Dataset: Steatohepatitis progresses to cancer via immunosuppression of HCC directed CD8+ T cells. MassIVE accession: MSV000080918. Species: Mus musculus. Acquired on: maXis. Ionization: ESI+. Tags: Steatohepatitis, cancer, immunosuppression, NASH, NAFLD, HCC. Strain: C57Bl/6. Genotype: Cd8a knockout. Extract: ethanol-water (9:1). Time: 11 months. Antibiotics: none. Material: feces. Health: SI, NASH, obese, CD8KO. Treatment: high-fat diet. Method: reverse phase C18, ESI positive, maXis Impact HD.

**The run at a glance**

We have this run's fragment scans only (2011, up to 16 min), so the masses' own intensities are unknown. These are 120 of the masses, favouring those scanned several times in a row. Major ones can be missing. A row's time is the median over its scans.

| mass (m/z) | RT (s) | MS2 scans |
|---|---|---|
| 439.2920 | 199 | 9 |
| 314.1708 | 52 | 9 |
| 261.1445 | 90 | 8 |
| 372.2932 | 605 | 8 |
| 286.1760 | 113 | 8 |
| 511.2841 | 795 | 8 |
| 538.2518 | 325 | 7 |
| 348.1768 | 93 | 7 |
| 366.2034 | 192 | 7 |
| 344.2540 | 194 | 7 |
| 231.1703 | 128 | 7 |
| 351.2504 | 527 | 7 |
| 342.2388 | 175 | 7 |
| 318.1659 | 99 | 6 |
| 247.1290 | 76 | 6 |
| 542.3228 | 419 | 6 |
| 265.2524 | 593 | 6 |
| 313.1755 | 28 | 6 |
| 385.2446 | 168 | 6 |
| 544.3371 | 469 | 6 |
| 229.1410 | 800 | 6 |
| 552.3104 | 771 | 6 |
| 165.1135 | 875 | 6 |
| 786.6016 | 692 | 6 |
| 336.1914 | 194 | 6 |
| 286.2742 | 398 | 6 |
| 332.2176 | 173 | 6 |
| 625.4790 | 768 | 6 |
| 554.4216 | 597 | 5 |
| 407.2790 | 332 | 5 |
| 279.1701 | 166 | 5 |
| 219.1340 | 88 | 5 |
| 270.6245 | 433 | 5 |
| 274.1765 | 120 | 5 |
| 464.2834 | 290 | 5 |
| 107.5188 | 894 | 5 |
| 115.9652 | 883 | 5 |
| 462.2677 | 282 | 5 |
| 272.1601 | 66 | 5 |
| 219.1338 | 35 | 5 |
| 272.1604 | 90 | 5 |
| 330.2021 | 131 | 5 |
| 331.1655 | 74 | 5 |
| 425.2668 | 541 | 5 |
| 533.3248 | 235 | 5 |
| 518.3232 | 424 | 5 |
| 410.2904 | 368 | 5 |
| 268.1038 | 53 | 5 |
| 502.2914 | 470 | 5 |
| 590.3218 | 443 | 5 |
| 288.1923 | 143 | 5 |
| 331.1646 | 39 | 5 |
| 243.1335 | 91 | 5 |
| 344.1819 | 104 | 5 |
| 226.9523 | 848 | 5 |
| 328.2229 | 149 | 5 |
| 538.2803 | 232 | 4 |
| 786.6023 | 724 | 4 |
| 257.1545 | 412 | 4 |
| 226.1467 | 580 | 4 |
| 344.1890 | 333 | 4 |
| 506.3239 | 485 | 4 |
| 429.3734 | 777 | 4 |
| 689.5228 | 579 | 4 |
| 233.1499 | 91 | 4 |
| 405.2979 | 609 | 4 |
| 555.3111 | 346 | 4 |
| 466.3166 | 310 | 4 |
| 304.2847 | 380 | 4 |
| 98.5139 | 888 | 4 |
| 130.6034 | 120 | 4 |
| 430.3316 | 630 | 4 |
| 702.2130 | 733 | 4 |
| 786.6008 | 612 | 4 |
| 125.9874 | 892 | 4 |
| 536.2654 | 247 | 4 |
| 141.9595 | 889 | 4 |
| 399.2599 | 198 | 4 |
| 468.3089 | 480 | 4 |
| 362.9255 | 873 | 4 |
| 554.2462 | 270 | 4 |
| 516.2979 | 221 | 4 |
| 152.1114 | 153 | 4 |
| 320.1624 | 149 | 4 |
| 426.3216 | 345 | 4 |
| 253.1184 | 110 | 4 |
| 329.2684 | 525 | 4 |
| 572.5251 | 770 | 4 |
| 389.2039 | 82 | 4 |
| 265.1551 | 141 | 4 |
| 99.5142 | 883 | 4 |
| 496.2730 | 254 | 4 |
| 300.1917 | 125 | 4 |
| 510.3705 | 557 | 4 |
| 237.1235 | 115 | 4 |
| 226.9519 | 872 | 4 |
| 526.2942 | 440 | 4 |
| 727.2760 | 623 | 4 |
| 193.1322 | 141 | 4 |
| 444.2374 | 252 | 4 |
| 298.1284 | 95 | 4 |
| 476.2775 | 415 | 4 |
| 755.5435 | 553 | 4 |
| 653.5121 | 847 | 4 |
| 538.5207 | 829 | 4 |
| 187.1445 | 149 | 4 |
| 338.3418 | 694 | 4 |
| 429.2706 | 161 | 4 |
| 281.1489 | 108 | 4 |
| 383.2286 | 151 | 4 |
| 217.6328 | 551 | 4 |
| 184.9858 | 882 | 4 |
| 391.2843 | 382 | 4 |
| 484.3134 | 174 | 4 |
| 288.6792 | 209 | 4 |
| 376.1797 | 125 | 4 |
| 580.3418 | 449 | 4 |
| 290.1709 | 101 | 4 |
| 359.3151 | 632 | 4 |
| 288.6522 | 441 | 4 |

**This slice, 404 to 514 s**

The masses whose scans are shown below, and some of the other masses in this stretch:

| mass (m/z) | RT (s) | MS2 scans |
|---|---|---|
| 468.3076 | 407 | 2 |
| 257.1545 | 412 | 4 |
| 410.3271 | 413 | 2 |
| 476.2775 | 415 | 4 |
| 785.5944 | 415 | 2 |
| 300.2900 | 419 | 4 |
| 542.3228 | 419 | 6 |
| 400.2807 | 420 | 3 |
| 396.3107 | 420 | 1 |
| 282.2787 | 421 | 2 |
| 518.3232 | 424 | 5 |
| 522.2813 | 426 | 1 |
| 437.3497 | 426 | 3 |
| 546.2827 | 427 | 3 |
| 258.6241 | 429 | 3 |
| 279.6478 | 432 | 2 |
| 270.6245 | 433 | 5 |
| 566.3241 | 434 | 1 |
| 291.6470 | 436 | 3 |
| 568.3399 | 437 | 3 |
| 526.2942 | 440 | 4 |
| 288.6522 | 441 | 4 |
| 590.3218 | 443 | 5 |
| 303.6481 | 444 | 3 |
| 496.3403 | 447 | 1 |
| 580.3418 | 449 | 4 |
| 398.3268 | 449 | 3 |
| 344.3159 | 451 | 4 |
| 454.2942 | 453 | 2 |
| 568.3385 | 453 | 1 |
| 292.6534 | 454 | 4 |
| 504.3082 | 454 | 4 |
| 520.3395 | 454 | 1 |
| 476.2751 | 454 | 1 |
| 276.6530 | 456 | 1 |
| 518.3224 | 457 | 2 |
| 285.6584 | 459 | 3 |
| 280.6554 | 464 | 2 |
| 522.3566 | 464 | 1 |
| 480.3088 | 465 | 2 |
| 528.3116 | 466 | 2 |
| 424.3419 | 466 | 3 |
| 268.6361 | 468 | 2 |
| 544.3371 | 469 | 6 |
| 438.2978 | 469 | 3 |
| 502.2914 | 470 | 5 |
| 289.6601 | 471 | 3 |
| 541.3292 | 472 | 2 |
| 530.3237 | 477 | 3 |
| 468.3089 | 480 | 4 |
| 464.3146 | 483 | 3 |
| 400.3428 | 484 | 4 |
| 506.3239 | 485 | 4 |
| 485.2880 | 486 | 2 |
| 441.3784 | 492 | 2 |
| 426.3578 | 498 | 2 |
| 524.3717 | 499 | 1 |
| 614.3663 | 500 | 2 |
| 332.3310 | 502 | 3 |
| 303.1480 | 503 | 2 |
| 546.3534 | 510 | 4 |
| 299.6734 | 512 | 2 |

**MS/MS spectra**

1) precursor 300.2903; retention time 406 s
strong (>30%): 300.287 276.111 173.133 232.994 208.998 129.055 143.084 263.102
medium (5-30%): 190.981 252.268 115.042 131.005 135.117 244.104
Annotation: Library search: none. Formula: undetermined.

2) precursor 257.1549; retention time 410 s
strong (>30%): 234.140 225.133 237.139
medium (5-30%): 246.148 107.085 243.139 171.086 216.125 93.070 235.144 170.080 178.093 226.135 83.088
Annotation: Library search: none. Formula: undetermined. Fragments with one fitting formula: 107.085 C8H11+, 93.070 C7H9+.

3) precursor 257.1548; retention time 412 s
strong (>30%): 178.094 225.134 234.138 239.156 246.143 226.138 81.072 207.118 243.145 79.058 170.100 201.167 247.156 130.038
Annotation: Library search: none. Formula: undetermined.

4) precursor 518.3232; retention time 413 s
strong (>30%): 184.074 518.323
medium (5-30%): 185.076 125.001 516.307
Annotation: Likely the lipid LPC 18:3 (C26H48NO7P, [M+H]+). Confidence 0.84.
Peak assignments: m/z 125.001 C2H6O4P+; m/z 184.074 C5H15NO4P+; m/z 518.323 C26H49NO7P+ (precursor)

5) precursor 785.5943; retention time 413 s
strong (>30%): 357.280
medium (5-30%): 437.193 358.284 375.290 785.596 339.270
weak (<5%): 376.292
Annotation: The ion is C48H81O8+. Confidence 0.98.
Peak assignments: m/z 339.270 C24H35O+; m/z 357.280 C24H37O2+; m/z 375.290 C24H39O3+; m/z 785.596 C48H81O8+ (precursor)

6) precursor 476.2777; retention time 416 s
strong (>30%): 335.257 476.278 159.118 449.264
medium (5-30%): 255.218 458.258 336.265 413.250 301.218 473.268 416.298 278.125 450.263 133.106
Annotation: Level 3: LPE 18:3 | C23H42NO7P | [M+H]+. The chain is known only by its carbons and double bonds.
Peak assignments: m/z 159.118 C12H15+; m/z 301.218 C20H29O2+; m/z 450.263 C21H41NO7P+ (loss of C2H2); m/z 476.278 C23H43NO7P+ (precursor)

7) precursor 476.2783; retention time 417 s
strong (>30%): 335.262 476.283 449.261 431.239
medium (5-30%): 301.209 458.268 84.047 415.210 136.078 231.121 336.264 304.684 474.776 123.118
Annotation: Level 3: LPE 18:3 | C23H42NO7P | [M+H]+.
Peak assignments: m/z 123.118 C9H15+; m/z 458.268 C23H41NO6P+ (loss of H2O); m/z 476.283 C23H43NO7P+ (precursor)

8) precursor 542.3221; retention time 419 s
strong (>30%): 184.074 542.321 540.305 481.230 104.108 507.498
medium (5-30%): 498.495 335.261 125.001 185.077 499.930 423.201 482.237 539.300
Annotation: [M+H]+ of LPC 20:5, C28H48NO7P (rule-based lipid annotation).
Peak assignments: m/z 104.108 C5H14NO+; m/z 125.001 C2H6O4P+; m/z 184.074 C5H15NO4P+; m/z 335.261 C21H35O3+; m/z 542.321 C28H49NO7P+ (precursor)

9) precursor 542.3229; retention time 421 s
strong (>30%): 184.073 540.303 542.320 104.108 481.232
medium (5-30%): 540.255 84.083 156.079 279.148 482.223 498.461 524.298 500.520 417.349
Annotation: Lipid: LPC 20:5 (C28H48NO7P, [M+H]+).
Peak assignments: m/z 156.079 C4H15NO3P+; m/z 184.073 C5H15NO4P+; m/z 279.148 C15H21NO4+•; m/z 542.320 C28H49NO7P+ (precursor)

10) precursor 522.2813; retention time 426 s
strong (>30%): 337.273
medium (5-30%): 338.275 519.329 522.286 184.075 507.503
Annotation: The ion is C24H45NO9P+. Confidence 0.99.
Peak assignments: m/z 184.075 C5H15NO4P+; m/z 337.273 C21H37O3+; m/z 522.286 C24H45NO9P+ (precursor)

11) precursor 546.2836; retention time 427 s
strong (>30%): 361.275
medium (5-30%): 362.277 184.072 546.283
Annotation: The ion is C26H45NO9P+. Confidence 0.97.
Peak assignments: m/z 361.275 C23H37O3+

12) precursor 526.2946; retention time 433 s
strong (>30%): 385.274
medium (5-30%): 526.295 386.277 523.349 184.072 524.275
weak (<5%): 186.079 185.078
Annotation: The ion is C27H45NO7P+. Confidence 0.99.
Peak assignments: m/z 385.274 C25H37O3+; m/z 526.295 C27H45NO7P+ (precursor)

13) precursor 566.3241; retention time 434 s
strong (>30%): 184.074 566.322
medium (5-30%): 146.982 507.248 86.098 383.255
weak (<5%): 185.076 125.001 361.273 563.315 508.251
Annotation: The ion is C28H50NNaO7P+. Confidence 1.00.
Peak assignments: m/z 146.982 C2H5NaO4P+; m/z 361.273 C21H38NaO3+; m/z 507.248 C25H41NaO7P+ (loss of C3H9N)

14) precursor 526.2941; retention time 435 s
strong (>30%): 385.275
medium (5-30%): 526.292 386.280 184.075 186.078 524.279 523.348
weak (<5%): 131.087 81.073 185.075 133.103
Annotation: The ion is C27H45NO7P+. Confidence 0.99.
Peak assignments: m/z 131.087 C10H11+; m/z 133.103 C10H13+; m/z 184.075 C5H15NO4P+; m/z 186.078 C8H12NO4+; m/z 385.275 C25H37O3+; m/z 526.292 C27H45NO7P+ (precursor)

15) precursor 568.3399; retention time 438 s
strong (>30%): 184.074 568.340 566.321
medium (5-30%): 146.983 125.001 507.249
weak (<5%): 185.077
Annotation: The ion is C30H51NO7P+. Confidence 0.99. Likely class: Glycerophospholipids.
Peak assignments: m/z 125.001 C2H6O4P+; m/z 184.074 C5H15NO4P+; m/z 568.340 C30H51NO7P+ (precursor)

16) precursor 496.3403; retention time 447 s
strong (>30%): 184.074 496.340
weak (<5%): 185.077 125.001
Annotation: The ion is C24H51NO7P+. Confidence 0.99.
Peak assignments: m/z 125.001 C2H6O4P+; m/z 184.074 C5H15NO4P+; m/z 496.340 C24H51NO7P+ (precursor)

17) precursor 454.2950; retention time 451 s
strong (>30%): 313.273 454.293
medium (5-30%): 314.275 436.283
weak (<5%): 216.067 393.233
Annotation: Fragments are those of a lysophosphatidylethanolamine. Mass fits LPE 16:0, C21H44NO7P, as [M+H]+.
Peak assignments: m/z 313.273 C19H37O3+; m/z 436.283 C21H43NO6P+ (loss of H2O); m/z 454.293 C21H45NO7P+ (precursor)

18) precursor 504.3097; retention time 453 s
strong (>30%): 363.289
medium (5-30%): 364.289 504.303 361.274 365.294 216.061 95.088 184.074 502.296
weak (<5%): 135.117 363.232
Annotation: The ion is C25H47NO7P+. Confidence 1.00.
Peak assignments: m/z 135.117 C10H15+; m/z 184.074 C5H15NO4P+; m/z 361.274 C23H37O3+; m/z 363.232 C18H36O5P+; m/z 363.289 C23H39O3+

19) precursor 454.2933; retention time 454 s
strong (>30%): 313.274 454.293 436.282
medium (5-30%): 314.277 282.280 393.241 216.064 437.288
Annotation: Fragments are those of a lysophosphatidylethanolamine. Mass fits LPE 16:0, C21H44NO7P, as [M+H]+.
Peak assignments: m/z 216.064 C5H15NO6P+; m/z 282.280 C18H36NO+; m/z 313.274 C19H37O3+; m/z 393.241 C19H38O6P+ (loss of C2H7NO); m/z 436.282 C21H43NO6P+ (loss of H2O); m/z 454.293 C21H45NO7P+ (precursor)

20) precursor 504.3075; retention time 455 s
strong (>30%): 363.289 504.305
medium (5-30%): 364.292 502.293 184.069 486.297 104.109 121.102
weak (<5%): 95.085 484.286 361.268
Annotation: The ion is C25H47NO7P+. Confidence 1.00. Likely class: Glycerophospholipids.
Peak assignments: m/z 95.085 C7H11+; m/z 121.102 C9H13+; m/z 363.289 C23H39O3+; m/z 504.305 C25H47NO7P+ (precursor)

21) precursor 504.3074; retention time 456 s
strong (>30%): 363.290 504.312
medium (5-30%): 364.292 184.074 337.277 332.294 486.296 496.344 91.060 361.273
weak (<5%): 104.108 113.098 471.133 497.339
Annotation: The ion is C25H47NO7P+. Confidence 0.96. Likely class: Glycerophospholipids.
Peak assignments: m/z 104.108 C5H14NO+; m/z 184.074 C5H15NO4P+; m/z 363.290 C23H39O3+; m/z 504.312 C25H47NO7P+ (precursor)

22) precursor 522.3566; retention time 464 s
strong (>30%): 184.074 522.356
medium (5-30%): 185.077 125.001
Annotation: The ion is C26H53NO7P+. Confidence 1.00.
Peak assignments: m/z 184.074 C5H15NO4P+; m/z 522.356 C26H53NO7P+ (precursor)

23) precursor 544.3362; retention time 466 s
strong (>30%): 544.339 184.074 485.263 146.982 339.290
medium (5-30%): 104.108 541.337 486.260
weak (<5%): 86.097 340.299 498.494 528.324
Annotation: The ion is C26H52NNaO7P+. Confidence 0.95. Likely class: Glycerophospholipids.
Peak assignments: m/z 86.097 C5H12N+; m/z 104.108 C5H14NO+; m/z 146.982 C2H5NaO4P+; m/z 486.260 C22H42NNaO7P+ (loss of C4H10)

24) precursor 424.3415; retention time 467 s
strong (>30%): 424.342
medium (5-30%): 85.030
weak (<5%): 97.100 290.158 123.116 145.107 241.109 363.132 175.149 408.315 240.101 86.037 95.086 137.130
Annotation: The ion is C25H46NO4+. Confidence 0.95. Likely class: Fatty Acyls.
Peak assignments: m/z 85.030 C4H5O2+; m/z 95.086 C7H11+; m/z 123.116 C9H15+; m/z 175.149 C13H19+; m/z 424.342 C25H46NO4+ (precursor)

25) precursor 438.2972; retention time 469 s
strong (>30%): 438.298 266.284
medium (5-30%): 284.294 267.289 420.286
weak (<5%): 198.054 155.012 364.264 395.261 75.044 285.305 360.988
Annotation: Ion C21H45NO6P+, likely [M+H]+ of C21H44NO6P; structure open. Confidence 0.93.
Peak assignments: m/z 75.044 C3H7O2+; m/z 198.054 C5H13NO5P+; m/z 266.284 C18H36N+; m/z 364.264 C18H39NO4P+ (loss of C3H6O2); m/z 438.298 C21H45NO6P+ (precursor)

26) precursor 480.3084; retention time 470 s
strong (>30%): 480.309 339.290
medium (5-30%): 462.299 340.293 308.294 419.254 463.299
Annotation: Level 3: LPE 18:1 | C23H46NO7P | [M+H]+. Double-bond position and branching are not determined.
Peak assignments: m/z 339.290 C21H39O3+; m/z 462.299 C23H45NO6P+ (loss of H2O); m/z 480.309 C23H47NO7P+ (precursor)

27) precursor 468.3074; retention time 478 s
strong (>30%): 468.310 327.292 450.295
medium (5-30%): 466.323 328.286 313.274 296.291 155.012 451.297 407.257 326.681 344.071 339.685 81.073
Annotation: Level 3: LPE 17:0 | C22H46NO7P | [M+H]+.
Peak assignments: m/z 313.274 C19H37O3+; m/z 327.292 C20H39O3+; m/z 328.286 C19H38NO3+; m/z 407.257 C20H40O6P+ (loss of C2H7NO); m/z 468.310 C22H47NO7P+ (precursor)

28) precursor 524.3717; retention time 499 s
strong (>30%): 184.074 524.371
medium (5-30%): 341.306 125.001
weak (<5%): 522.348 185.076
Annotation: The ion is C26H55NO7P+. Confidence 1.00. Likely class: Glycerophospholipids.
Peak assignments: m/z 125.001 C2H6O4P+; m/z 184.074 C5H15NO4P+; m/z 341.306 C21H41O3+; m/z 524.371 C26H55NO7P+ (precursor)

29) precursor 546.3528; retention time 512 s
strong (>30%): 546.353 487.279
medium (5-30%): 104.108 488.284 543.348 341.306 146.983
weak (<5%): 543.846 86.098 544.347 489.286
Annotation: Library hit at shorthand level: LPC 18:0 | C26H54NO7P | [M+Na]+. The spectrum gives chain length, not branching or attachment site.
Peak assignments: m/z 104.108 C5H14NO+; m/z 146.983 C2H5NaO4P+; m/z 341.306 C21H41O3+; m/z 487.279 C23H45NaO7P+ (loss of C3H9N)

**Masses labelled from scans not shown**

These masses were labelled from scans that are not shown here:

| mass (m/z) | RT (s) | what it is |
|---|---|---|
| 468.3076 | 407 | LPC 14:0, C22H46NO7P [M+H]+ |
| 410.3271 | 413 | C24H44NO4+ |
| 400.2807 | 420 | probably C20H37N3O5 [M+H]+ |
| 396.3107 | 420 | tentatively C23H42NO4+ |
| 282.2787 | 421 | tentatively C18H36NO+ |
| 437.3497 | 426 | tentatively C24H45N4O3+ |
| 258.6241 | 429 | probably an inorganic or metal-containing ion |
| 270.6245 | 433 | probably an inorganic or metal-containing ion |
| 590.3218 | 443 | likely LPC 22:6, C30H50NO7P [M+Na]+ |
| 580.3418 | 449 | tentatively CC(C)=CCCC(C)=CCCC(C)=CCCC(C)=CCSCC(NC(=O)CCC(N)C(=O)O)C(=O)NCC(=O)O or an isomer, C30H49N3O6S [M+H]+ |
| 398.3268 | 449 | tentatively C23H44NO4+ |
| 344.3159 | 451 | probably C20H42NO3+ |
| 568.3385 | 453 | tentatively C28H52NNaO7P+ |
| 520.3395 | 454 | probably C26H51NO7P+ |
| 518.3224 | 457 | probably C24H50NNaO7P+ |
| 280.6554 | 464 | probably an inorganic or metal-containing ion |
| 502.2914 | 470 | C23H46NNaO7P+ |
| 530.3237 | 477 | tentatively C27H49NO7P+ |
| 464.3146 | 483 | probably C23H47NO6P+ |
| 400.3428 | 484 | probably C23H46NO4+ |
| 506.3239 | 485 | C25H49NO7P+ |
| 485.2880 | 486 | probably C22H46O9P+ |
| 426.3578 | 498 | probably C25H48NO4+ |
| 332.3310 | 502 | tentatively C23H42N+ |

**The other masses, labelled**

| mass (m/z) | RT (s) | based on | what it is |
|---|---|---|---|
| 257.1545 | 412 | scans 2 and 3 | no label |
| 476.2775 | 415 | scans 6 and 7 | LPE 18:3, C23H42NO7P [M+H]+ |
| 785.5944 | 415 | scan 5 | C48H81O8+ |
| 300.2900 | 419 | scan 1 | no label |
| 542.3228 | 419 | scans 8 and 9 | LPC 20:5, C28H48NO7P [M+H]+ |
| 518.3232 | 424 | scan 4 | likely LPC 18:3, C26H48NO7P [M+H]+ |
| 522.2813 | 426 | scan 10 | C24H45NO9P+ |
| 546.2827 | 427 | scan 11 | C26H45NO9P+ |
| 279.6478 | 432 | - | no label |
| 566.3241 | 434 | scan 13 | C28H50NNaO7P+ |
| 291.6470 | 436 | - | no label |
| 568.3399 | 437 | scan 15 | C30H51NO7P+ |
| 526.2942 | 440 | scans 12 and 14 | C27H45NO7P+ |
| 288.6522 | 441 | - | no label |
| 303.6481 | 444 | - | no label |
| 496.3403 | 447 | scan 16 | C24H51NO7P+ |
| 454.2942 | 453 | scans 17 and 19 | LPE 16:0, C21H44NO7P [M+H]+ |
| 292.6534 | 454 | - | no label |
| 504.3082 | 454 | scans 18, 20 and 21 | C25H47NO7P+ |
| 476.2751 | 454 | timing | probably [M+Na]+ of the molecule that gives 454.2942 (LPE 16:0) |
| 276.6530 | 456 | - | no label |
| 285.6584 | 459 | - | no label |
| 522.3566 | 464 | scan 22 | C26H53NO7P+ |
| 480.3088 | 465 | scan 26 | LPE 18:1, C23H46NO7P [M+H]+ |
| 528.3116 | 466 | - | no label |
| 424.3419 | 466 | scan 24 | C25H46NO4+ |
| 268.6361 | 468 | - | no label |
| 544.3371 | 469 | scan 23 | C26H52NNaO7P+ |
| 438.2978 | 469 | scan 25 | probably C21H44NO6P [M+H]+ |
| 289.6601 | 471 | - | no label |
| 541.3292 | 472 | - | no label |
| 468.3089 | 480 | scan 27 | LPE 17:0, C22H46NO7P [M+H]+ |
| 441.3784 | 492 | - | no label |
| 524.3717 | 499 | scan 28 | C26H55NO7P+ |
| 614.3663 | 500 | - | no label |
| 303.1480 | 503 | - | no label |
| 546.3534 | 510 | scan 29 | putatively LPC 18:0, C26H54NO7P [M+Na]+ |
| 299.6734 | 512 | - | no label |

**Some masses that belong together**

- At 453 s, 2 masses probably come from one molecule, LPE 16:0 (C21H44NO7P): 454.2942 [M+H]+ and 476.2751 [M+Na]+.